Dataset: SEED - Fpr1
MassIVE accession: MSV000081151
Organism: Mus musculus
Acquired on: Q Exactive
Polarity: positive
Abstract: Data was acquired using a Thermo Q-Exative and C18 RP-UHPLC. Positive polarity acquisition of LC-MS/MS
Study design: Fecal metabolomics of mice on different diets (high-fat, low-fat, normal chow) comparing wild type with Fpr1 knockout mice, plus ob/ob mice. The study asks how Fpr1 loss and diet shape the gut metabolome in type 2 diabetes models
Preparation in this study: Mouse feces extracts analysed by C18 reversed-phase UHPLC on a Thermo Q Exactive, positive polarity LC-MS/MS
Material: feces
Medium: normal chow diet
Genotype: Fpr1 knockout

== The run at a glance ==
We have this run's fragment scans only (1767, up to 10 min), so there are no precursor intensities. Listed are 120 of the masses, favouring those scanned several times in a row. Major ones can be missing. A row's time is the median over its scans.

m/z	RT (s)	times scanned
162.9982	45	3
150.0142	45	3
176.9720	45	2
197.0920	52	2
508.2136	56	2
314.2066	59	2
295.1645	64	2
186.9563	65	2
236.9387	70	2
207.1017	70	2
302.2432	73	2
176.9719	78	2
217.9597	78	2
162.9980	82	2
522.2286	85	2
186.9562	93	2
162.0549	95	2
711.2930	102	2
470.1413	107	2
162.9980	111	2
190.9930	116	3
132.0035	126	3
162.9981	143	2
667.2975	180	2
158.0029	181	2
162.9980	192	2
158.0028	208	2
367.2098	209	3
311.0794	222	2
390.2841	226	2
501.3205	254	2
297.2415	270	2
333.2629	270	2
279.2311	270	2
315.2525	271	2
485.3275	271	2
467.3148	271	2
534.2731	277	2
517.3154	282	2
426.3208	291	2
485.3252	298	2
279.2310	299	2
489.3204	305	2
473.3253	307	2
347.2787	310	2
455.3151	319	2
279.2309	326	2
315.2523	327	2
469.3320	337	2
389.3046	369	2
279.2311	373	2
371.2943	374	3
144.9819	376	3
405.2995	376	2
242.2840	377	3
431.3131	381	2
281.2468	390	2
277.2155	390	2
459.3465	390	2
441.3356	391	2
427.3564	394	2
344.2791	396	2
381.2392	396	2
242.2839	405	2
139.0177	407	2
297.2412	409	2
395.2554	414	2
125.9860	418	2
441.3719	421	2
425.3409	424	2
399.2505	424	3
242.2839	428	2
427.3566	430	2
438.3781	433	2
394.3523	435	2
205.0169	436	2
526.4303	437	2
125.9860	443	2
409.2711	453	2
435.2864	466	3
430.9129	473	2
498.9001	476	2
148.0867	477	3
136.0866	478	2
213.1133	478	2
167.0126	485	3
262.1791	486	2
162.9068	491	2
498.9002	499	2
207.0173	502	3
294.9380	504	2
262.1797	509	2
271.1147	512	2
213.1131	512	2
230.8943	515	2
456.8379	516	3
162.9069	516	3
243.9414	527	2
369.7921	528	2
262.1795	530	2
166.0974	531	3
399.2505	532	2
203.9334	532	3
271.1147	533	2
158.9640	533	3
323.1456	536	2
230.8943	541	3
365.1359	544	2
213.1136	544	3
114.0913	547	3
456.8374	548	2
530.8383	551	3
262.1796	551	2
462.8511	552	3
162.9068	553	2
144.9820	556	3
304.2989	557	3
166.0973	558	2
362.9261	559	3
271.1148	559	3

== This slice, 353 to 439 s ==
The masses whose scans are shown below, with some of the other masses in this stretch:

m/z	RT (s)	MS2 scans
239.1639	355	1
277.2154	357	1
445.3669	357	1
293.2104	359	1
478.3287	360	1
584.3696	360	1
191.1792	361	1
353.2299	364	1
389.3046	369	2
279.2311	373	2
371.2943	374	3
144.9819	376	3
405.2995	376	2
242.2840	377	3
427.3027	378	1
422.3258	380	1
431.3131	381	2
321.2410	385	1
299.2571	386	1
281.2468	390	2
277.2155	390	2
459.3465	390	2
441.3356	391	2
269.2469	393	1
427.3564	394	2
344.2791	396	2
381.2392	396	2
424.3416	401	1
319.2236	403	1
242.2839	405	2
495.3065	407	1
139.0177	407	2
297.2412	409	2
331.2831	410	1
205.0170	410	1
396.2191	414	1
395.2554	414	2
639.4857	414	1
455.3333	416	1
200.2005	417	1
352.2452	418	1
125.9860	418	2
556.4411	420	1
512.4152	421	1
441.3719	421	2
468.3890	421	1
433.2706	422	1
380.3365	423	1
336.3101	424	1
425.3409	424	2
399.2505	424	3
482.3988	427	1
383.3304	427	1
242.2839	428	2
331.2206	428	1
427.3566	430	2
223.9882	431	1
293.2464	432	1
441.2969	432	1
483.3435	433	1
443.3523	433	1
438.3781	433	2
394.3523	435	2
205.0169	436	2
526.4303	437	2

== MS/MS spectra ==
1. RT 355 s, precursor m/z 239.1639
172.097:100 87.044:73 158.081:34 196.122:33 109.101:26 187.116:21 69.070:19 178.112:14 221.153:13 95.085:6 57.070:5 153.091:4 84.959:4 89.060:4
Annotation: Best ion formula, uncertain: C14H23O3+. Much of the strong signal is not assigned to this ion.

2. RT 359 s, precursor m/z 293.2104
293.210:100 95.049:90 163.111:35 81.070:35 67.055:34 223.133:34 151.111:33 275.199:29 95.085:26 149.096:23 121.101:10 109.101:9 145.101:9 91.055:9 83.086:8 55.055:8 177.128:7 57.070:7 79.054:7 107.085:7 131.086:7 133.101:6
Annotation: Composition C18H29O3+; not identified further. A better scan would help confirm this. Confidence 0.95.
Peaks: m/z 293.210 C18H29O3+ (precursor) | m/z 275.199 C18H27O2+ loss of H2O | m/z 223.133 C13H19O3+ loss of C5H10 | m/z 177.128 C12H17O+ loss of C6H12O2 | m/z 163.111 C11H15O+ loss of C7H14O2 | m/z 151.111 C10H15O+ loss of C8H14O2 | m/z 149.096 C10H13O+ loss of C8H16O2 | m/z 145.101 C11H13+ loss of C7H16O3 | m/z 133.101 C10H13+ loss of C8H16O3 | m/z 131.086 C10H11+ loss of C8H18O3 | m/z 121.101 C9H13+ loss of C9H16O3 | m/z 109.101 C8H13+ loss of C10H16O3 | m/z 107.085 C8H11+ loss of C10H18O3 | m/z 95.085 C7H11+ loss of C11H18O3 | m/z 95.049 C6H7O+ loss of C12H22O2 | m/z 91.055 C7H7+ | m/z 83.086 C6H11+ | m/z 81.070 C6H9+ | m/z 79.054 C6H7+ | m/z 67.055 C5H7+ | m/z 57.070 C4H9+ | m/z 55.055 C4H7+

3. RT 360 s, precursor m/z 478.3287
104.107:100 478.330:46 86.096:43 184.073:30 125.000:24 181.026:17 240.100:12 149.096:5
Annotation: A weak lead: LPC O-16:2, C24H48NO6P, [M+H]+. Confidence 0.50.
Peaks: m/z 478.330 C24H49NO6P+ (precursor) | m/z 240.100 C8H19NO5P+ | m/z 184.073 C5H15NO4P+ | m/z 181.026 C5H10O5P+ | m/z 149.096 C10H13O+ | m/z 125.000 C2H6O4P+ | m/z 104.107 C5H14NO+ | m/z 86.096 C5H12N+

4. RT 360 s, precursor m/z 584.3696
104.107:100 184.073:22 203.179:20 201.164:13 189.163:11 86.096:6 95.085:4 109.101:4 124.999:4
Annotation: Best ion formula, uncertain: C31H55NO7P+. Confidence 0.72. Class: Glycerophospholipids. A better scan would help confirm this.
Peaks: m/z 203.179 C15H23+ | m/z 201.164 C15H21+ | m/z 189.163 C14H21+ | m/z 184.073 C5H15NO4P+ | m/z 124.999 C2H6O4P+ | m/z 109.101 C8H13+ | m/z 104.107 C5H14NO+ | m/z 95.085 C7H11+ | m/z 86.096 C5H12N+

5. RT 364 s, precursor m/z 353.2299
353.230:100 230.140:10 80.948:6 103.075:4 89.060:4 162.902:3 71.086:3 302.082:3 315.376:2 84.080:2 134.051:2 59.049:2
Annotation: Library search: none. Formula: undetermined. Small ions: 89.060 C4H9O2+, 84.080 C5H10N+, 71.086 C5H11+, 59.049 C3H7O+.

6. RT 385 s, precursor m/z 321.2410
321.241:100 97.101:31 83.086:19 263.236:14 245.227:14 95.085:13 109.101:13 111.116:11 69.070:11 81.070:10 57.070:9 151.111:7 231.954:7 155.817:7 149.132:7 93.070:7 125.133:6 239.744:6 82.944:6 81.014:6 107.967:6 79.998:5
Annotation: Best ion formula, uncertain: C20H33O3+. A better scan would help confirm this. Confidence 0.89.
Peaks: m/z 321.241 C20H33O3+ (precursor) | m/z 263.236 C18H31O+ loss of C2H2O2 | m/z 245.227 C18H29+ loss of C2H4O3 | m/z 151.111 C10H15O+ loss of C10H18O2 | m/z 149.132 C11H17+ loss of C9H16O3 | m/z 125.133 C9H17+ loss of C11H16O3 | m/z 111.116 C8H15+ | m/z 109.101 C8H13+ | m/z 97.101 C7H13+ | m/z 95.085 C7H11+ | m/z 93.070 C7H9+ | m/z 83.086 C6H11+ | m/z 81.070 C6H9+ | m/z 69.070 C5H9+ | m/z 57.070 C4H9+

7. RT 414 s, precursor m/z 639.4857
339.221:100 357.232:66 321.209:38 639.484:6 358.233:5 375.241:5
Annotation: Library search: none. Tentative formulas, best first: C34H73O6P2+ 0.18.

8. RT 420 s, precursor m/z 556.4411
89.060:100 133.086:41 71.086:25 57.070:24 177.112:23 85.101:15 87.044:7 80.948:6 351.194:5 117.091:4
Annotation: Likely Octaethylene glycol monododecyl ether, CCCCCCCCCCCCOCCOCCOCCOCCOCCOCCOCCOCCO or a close isomer (C28H58O9, [M+NH4]+). Confidence 0.74. Class: Organooxygen compounds.
Peaks: m/z 177.112 C8H17O4+ | m/z 133.086 C6H13O3+ | m/z 117.091 C6H13O2+ | m/z 89.060 C4H9O2+ | m/z 87.044 C4H7O2+ | m/z 85.101 C6H13+ | m/z 71.086 C5H11+ | m/z 57.070 C4H9+

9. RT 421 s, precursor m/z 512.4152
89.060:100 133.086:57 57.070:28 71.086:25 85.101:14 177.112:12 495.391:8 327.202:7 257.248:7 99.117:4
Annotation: [M+NH4]+ of C26H54O8; a weak lead is Dodecylheptaglycol, CCCCCCCCCCCCOCCOCCOCCOCCOCCOCCOCCO or something close to it. Confidence 0.53. Class: Organooxygen compounds.
Peaks: m/z 495.391 C26H55O8+ loss of NH3 | m/z 327.202 C14H31O8+ loss of C12H27N | m/z 257.248 C16H33O2+ | m/z 177.112 C8H17O4+ | m/z 133.086 C6H13O3+ | m/z 99.117 C7H15+ | m/z 89.060 C4H9O2+ | m/z 85.101 C6H13+ | m/z 71.086 C5H11+ | m/z 57.070 C4H9+

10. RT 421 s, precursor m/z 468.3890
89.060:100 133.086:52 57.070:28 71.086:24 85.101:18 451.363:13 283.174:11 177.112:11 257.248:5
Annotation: [M+NH4]+ of C24H50O7; a weak lead is Hexaethylene glycol monododecyl ether, CCCCCCCCCCCCOCCOCCOCCOCCOCCOCCO or something close to it. Confidence 0.57. Class: Organooxygen compounds.
Peaks: m/z 451.363 C24H51O7+ loss of NH3 | m/z 283.174 C12H27O7+ loss of C12H27N | m/z 257.248 C16H33O2+ | m/z 85.101 C6H13+ | m/z 71.086 C5H11+ | m/z 57.070 C4H9+

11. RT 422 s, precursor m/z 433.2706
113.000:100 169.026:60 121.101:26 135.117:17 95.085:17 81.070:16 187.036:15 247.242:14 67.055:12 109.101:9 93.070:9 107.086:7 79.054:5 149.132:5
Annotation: Likely formula C22H41O6P ([M+H]+, ion C22H42O6P+). Confidence 0.86.
Structure candidates, most likely first: CCCCCCCCC=CCCCCCCCC(=O)OCC1COP(=O)(OC)O1 as [M+H]+, p=0.26 | CCCCCC=CCC=CCCCCCCC=COCC(O)COP(=O)(O)OC as [M+H]+ (in silico), p=0.09 | CCCCCCCCC=CCCCCCCCC(=O)OCC(O)COP(=O)(O)OC as [M+H-H2O]+, p=0.03 | not listed, p=0.62
Peaks: m/z 247.242 C18H31+ loss of C4H11O6P | m/z 187.036 C4H12O6P+ | m/z 169.026 C4H10O5P+ | m/z 149.132 C11H17+ | m/z 135.117 C10H15+ | m/z 121.101 C9H13+ | m/z 113.000 CH6O4P+ | m/z 109.101 C8H13+ | m/z 107.086 C8H11+ | m/z 95.085 C7H11+ | m/z 93.070 C7H9+ | m/z 81.070 C6H9+ | m/z 79.054 C6H7+ | m/z 67.055 C5H7+

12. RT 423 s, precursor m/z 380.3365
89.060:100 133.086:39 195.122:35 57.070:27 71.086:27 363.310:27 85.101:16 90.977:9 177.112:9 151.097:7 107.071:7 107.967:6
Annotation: Likely 3,6,9,12-Tetraoxatetracosan-1-ol, CCCCCCCCCCCCOCCOCCOCCOCCO or a close isomer (C20H42O5, [M+NH4]+). Confidence 0.79. Class: Organooxygen compounds.
Peaks: m/z 363.310 C20H43O5+ loss of NH3 | m/z 195.122 C8H19O5+ loss of C12H27N | m/z 151.097 C6H15O4+ | m/z 107.071 C4H11O3+ | m/z 85.101 C6H13+ | m/z 71.086 C5H11+ | m/z 57.070 C4H9+

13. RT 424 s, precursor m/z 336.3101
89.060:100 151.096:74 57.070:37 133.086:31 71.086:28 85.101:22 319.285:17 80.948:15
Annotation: Likely Triethylene Glycol Monododecyl Ether, CCCCCCCCCCCCOCCOCCOCCO or a close isomer (C18H38O4, [M+NH4]+). Confidence 0.78. Class: Organooxygen compounds.
Peaks: m/z 319.285 C18H39O4+ loss of NH3 | m/z 151.096 C6H15O4+ loss of C12H27N | m/z 85.101 C6H13+ | m/z 71.086 C5H11+ | m/z 57.070 C4H9+

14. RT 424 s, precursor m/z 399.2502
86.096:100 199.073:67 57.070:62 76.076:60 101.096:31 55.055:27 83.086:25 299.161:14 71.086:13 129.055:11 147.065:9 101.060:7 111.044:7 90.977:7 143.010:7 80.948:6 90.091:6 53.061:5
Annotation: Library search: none. Formula: undetermined. Small ions: 129.055 C6H9O3+, 90.091 C4H12NO+, 86.096 C5H12N+, 83.086 C6H11+, 76.076 C3H10NO+, 71.086 C5H11+, 57.070 C4H9+, 55.055 C4H7+.

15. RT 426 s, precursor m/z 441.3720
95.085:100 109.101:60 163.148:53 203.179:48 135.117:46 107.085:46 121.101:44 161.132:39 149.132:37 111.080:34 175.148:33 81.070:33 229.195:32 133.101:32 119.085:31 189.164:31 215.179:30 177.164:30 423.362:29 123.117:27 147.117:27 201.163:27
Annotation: Composition C30H49O2+; not identified further. Confidence 1.00.
Peaks: m/z 423.362 C30H47O+ loss of H2O | m/z 229.195 C17H25+ | m/z 215.179 C16H23+ | m/z 203.179 C15H23+ | m/z 201.163 C15H21+ | m/z 189.164 C14H21+ | m/z 177.164 C13H21+ | m/z 175.148 C13H19+ | m/z 163.148 C12H19+ | m/z 161.132 C12H17+ | m/z 149.132 C11H17+ | m/z 147.117 C11H15+ | m/z 135.117 C10H15+ | m/z 133.101 C10H13+ | m/z 123.117 C9H15+ | m/z 121.101 C9H13+ | m/z 119.085 C9H11+ | m/z 111.080 C7H11O+ | m/z 109.101 C8H13+ | m/z 107.085 C8H11+ | m/z 95.085 C7H11+ | m/z 81.070 C6H9+

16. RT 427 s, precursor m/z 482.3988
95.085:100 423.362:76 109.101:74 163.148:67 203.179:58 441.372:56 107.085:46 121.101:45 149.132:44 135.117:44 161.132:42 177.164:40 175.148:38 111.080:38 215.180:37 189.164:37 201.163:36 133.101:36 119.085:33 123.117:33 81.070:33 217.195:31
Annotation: Best ion formula, uncertain: C32H52NO2+. Another ion of the same compound would help confirm this. Confidence 0.76.
Peaks: m/z 441.372 C30H49O2+ loss of C2H3N | m/z 423.362 C30H47O+ loss of C2H5NO | m/z 217.195 C16H25+ | m/z 215.180 C16H23+ | m/z 203.179 C15H23+ | m/z 201.163 C15H21+ | m/z 189.164 C14H21+ | m/z 177.164 C13H21+ | m/z 175.148 C13H19+ | m/z 163.148 C12H19+ | m/z 161.132 C12H17+ | m/z 149.132 C11H17+ | m/z 135.117 C10H15+ | m/z 133.101 C10H13+ | m/z 123.117 C9H15+ | m/z 121.101 C9H13+ | m/z 119.085 C9H11+ | m/z 111.080 C7H11O+ | m/z 109.101 C8H13+ | m/z 107.085 C8H11+ | m/z 95.085 C7H11+ | m/z 81.070 C6H9+

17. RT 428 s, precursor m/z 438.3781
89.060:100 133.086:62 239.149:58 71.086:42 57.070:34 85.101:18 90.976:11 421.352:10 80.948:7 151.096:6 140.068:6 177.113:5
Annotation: Likely formula C23H48O6 ([M+NH4]+, ion C23H52NO6+). Confidence 0.97. Class: Organooxygen compounds.
Peaks: m/z 421.352 C23H49O6+ loss of NH3 | m/z 239.149 C10H23O6+ loss of C13H29N | m/z 151.096 C6H15O4+ | m/z 85.101 C6H13+ | m/z 71.086 C5H11+ | m/z 57.070 C4H9+

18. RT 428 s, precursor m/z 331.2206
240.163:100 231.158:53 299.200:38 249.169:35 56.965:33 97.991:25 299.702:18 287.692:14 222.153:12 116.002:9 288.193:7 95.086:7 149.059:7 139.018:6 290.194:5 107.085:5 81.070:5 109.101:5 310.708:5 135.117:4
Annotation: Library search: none. Formula: undetermined. Small ions: 107.085 C8H11+, 95.086 C7H11+, 81.070 C6H9+.

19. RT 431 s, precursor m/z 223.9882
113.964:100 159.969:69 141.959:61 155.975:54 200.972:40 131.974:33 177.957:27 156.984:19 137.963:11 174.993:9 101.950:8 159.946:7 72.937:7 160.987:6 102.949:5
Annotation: Reads as inorganic or metal-containing ion. Confidence 0.80.

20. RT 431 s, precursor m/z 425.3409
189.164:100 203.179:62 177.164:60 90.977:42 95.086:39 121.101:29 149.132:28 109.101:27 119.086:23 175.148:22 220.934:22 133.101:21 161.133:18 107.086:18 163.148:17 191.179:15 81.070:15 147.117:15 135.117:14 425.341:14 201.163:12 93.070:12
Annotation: Composition C29H45O2+; not identified further. Confidence 1.00. Class: Prenol lipids.
Peaks: m/z 425.341 C29H45O2+ (precursor) | m/z 203.179 C15H23+ | m/z 201.163 C15H21+ | m/z 191.179 C14H23+ | m/z 189.164 C14H21+ | m/z 177.164 C13H21+ | m/z 175.148 C13H19+ | m/z 163.148 C12H19+ | m/z 161.133 C12H17+ | m/z 149.132 C11H17+ | m/z 147.117 C11H15+ | m/z 135.117 C10H15+ | m/z 133.101 C10H13+ | m/z 121.101 C9H13+ | m/z 119.086 C9H11+ | m/z 109.101 C8H13+ | m/z 107.086 C8H11+ | m/z 95.086 C7H11+ | m/z 93.070 C7H9+ | m/z 81.070 C6H9+

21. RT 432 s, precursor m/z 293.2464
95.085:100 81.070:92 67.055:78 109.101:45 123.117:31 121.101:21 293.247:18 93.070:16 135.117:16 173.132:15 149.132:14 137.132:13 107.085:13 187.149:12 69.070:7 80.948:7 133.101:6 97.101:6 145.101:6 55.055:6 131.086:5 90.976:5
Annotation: A weak lead: FA 18:3 methyl ester, C19H32O2, [M+H]+. Confidence 0.83.
Peaks: m/z 293.247 C19H33O2+ (precursor) | m/z 149.132 C11H17+ loss of C8H16O2 | m/z 145.101 C11H13+ | m/z 137.132 C10H17+ loss of C9H16O2 | m/z 135.117 C10H15+ loss of C9H18O2 | m/z 133.101 C10H13+ loss of C9H20O2 | m/z 131.086 C10H11+ | m/z 123.117 C9H15+ loss of C10H18O2 | m/z 121.101 C9H13+ loss of C10H20O2 | m/z 109.101 C8H13+ loss of C11H20O2 | m/z 107.085 C8H11+ loss of C11H22O2 | m/z 97.101 C7H13+ loss of C12H20O2 | m/z 95.085 C7H11+ loss of C12H22O2 | m/z 93.070 C7H9+ | m/z 81.070 C6H9+ | m/z 69.070 C5H9+ | m/z 67.055 C5H7+ | m/z 55.055 C4H7+

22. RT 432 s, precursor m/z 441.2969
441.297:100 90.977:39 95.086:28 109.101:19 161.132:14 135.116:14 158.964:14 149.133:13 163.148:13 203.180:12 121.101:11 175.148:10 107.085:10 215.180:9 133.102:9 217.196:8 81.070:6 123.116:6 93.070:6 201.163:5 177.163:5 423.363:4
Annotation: Likely formula C26H42O4 ([M+Na]+, ion C26H42NaO4+). Confidence 0.72.
Structure candidates for C26H42O4 [M+Na]+, most likely first: Maxacalcitol, C=C1C(=CC=C2CCCC3(C)C2CCC3C(C)OCCC(C)(C)O)CC(O)CC1O, p=0.35 | CC(=O)OC1CCC2(C)C(CCC3C2CCC2(C)C(C(C)CCC(=O)O)CCC32)C1, p=0.06 | not listed, p=0.59
Peaks: m/z 441.297 C26H42NaO4+ (precursor) | m/z 217.196 C16H25+ | m/z 215.180 C16H23+ | m/z 203.180 C15H23+ | m/z 201.163 C15H21+ | m/z 177.163 C13H21+ | m/z 175.148 C13H19+ | m/z 163.148 C12H19+ | m/z 161.132 C12H17+ | m/z 149.133 C11H17+ | m/z 135.116 C10H15+ | m/z 133.102 C10H13+ | m/z 123.116 C9H15+ | m/z 121.101 C9H13+ | m/z 109.101 C8H13+ | m/z 107.085 C8H11+ | m/z 95.086 C7H11+ | m/z 93.070 C7H9+ | m/z 81.070 C6H9+

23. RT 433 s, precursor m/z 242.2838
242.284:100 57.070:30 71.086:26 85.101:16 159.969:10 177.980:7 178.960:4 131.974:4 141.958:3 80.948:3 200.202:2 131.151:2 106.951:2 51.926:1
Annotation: Composition C16H36N+; not identified further. Confidence 1.00. Class: Organonitrogen compounds.
Peaks: m/z 242.284 C16H36N+ (precursor) | m/z 85.101 C6H13+ loss of C10H23N | m/z 71.086 C5H11+ loss of C11H25N | m/z 57.070 C4H9+ loss of C12H27N

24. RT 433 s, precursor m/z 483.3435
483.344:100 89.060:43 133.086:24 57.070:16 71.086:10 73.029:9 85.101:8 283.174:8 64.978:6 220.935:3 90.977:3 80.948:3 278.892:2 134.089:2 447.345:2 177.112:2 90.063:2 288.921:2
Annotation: Best ion formula, uncertain: C29H48NaO4+. The call may need more than this one scan. Confidence 0.57.
Peaks: m/z 483.344 C29H48NaO4+ (precursor) | m/z 85.101 C6H13+ | m/z 73.029 C3H5O2+ | m/z 71.086 C5H11+ | m/z 57.070 C4H9+

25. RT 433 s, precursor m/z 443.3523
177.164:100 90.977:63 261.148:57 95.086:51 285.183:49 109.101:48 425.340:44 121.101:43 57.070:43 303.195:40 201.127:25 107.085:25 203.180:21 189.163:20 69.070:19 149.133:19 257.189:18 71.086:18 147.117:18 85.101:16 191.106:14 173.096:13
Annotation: Best ion formula, uncertain: C29H47O3+. Confidence 0.78.
Peaks: m/z 425.340 C29H45O2+ loss of H2O | m/z 303.195 C19H27O3+ loss of C10H20 | m/z 261.148 C16H21O3+ loss of C13H26 | m/z 257.189 C18H25O+ loss of C11H22O2 | m/z 203.180 C15H23+ | m/z 201.127 C14H17O+ | m/z 191.106 C12H15O2+ | m/z 189.163 C14H21+ | m/z 177.164 C13H21+ | m/z 173.096 C12H13O+ | m/z 149.133 C11H17+ | m/z 147.117 C11H15+ | m/z 121.101 C9H13+ | m/z 109.101 C8H13+ | m/z 107.085 C8H11+ | m/z 95.086 C7H11+ | m/z 85.101 C6H13+ | m/z 71.086 C5H11+ | m/z 69.070 C5H9+ | m/z 57.070 C4H9+

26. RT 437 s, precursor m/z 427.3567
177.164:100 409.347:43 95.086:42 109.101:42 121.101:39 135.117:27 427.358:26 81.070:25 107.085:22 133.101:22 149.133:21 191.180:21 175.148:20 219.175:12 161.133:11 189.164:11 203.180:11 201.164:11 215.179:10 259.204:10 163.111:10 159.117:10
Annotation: Likely formula C29H46O2 ([M+H]+, ion C29H47O2+). Confidence 0.86.
Structure candidates for C29H46O2 [M+H]+, most likely first: CC1CCC2(C)CCC3(C)C(CC(=O)C4C5(C)CCC(=O)C(C)(C)C5CCC43C)C2C1, p=0.06 | CC1C(O)CCC2(C)C1CCC1(C)C2CC=C2C3CC(C)(C)CCC3(C=O)CCC21C, p=0.05 | CC1(C)CCC2(O)CCC3(C)C(=CCC4C5(C)CCC(=O)C(C)(C)C5CCC43C)C2C1, p=0.04 | not listed, p=0.85
Peaks: m/z 427.358 C29H47O2+ (precursor) | m/z 409.347 C29H45O+ loss of H2O | m/z 219.175 C15H23O+ | m/z 215.179 C16H23+ | m/z 203.180 C15H23+ | m/z 201.164 C15H21+ | m/z 191.180 C14H23+ | m/z 189.164 C14H21+ | m/z 177.164 C13H21+ | m/z 175.148 C13H19+ | m/z 161.133 C12H17+ | m/z 159.117 C12H15+ | m/z 149.133 C11H17+ | m/z 135.117 C10H15+ | m/z 133.101 C10H13+ | m/z 121.101 C9H13+ | m/z 109.101 C8H13+ | m/z 107.085 C8H11+ | m/z 95.086 C7H11+ | m/z 81.070 C6H9+

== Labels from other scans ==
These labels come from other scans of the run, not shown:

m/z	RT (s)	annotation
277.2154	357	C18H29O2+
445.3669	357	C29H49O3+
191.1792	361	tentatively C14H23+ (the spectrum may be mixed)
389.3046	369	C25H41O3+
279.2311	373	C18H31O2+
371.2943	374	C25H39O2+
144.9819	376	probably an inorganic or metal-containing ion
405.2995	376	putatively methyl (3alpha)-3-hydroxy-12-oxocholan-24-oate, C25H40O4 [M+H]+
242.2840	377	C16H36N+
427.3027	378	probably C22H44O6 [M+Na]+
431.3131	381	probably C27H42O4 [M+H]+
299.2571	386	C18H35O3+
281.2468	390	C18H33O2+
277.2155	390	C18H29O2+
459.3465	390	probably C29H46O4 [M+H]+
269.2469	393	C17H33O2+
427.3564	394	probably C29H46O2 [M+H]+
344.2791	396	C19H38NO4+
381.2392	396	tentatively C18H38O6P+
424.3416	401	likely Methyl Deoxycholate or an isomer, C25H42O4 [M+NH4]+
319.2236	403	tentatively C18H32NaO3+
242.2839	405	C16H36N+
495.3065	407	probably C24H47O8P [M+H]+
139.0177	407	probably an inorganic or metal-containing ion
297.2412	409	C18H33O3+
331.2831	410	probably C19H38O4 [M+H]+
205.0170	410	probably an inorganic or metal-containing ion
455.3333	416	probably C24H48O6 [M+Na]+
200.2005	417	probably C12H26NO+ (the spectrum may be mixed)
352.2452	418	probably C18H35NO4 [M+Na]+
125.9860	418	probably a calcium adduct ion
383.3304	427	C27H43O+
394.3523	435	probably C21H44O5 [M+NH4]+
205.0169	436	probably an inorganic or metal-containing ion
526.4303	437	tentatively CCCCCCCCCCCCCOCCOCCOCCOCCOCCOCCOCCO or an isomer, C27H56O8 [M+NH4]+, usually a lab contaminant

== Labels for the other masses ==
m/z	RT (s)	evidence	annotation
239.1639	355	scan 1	tentatively C14H23O3+ (the spectrum may be mixed)
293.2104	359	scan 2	probably C18H29O3+
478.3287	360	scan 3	tentatively LPC O-16:2, C24H48NO6P [M+H]+
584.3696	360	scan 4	tentatively C31H55NO7P+
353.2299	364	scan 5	not assigned
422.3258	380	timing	probably [M+NH4]+ of the molecule that gives 405.2995 (C25H40O4)
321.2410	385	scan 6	tentatively C20H33O3+
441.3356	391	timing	probably [M+H-H2O]+ of the molecule that gives 459.3465 (C29H46O4)
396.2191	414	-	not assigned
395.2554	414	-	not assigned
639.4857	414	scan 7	not assigned
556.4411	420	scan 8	likely Octaethylene glycol monododecyl ether or an isomer, C28H58O9 [M+NH4]+, usually a lab contaminant
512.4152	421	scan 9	tentatively Dodecylheptaglycol or an isomer, C26H54O8 [M+NH4]+, usually a lab contaminant
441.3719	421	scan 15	C30H49O2+
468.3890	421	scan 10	tentatively Hexaethylene glycol monododecyl ether or an isomer, C24H50O7 [M+NH4]+, usually a lab contaminant
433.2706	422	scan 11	probably C22H41O6P [M+H]+
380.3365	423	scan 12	likely 3,6,9,12-Tetraoxatetracosan-1-ol or an isomer, C20H42O5 [M+NH4]+, usually a lab contaminant
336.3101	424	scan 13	likely Triethylene Glycol Monododecyl Ether or an isomer, C18H38O4 [M+NH4]+, usually a lab contaminant
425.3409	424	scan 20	C29H45O2+
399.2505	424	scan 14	not assigned
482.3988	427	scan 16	tentatively C32H52NO2+
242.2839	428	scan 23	C16H36N+
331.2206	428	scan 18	not assigned
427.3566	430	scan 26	probably C29H46O2 [M+H]+
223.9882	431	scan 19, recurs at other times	probably an inorganic or metal-containing ion (perhaps background, or a peak's tail)
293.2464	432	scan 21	tentatively FA 18:3 methyl ester, C19H32O2 [M+H]+
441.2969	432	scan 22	probably C26H42O4 [M+Na]+
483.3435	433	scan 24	tentatively C29H48NaO4+
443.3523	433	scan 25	tentatively C29H47O3+
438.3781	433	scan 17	probably C23H48O6 [M+NH4]+

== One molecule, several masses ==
- At 376 s, 2 masses probably come from one molecule, putatively methyl (3alpha)-3-hydroxy-12-oxocholan-24-oate (C25H40O4): 405.2995 [M+H]+ and 422.3258 [M+NH4]+.
- At 390 s, 2 masses probably come from one molecule, C29H46O4: 459.3465 [M+H]+ and 441.3356 [M+H-H2O]+.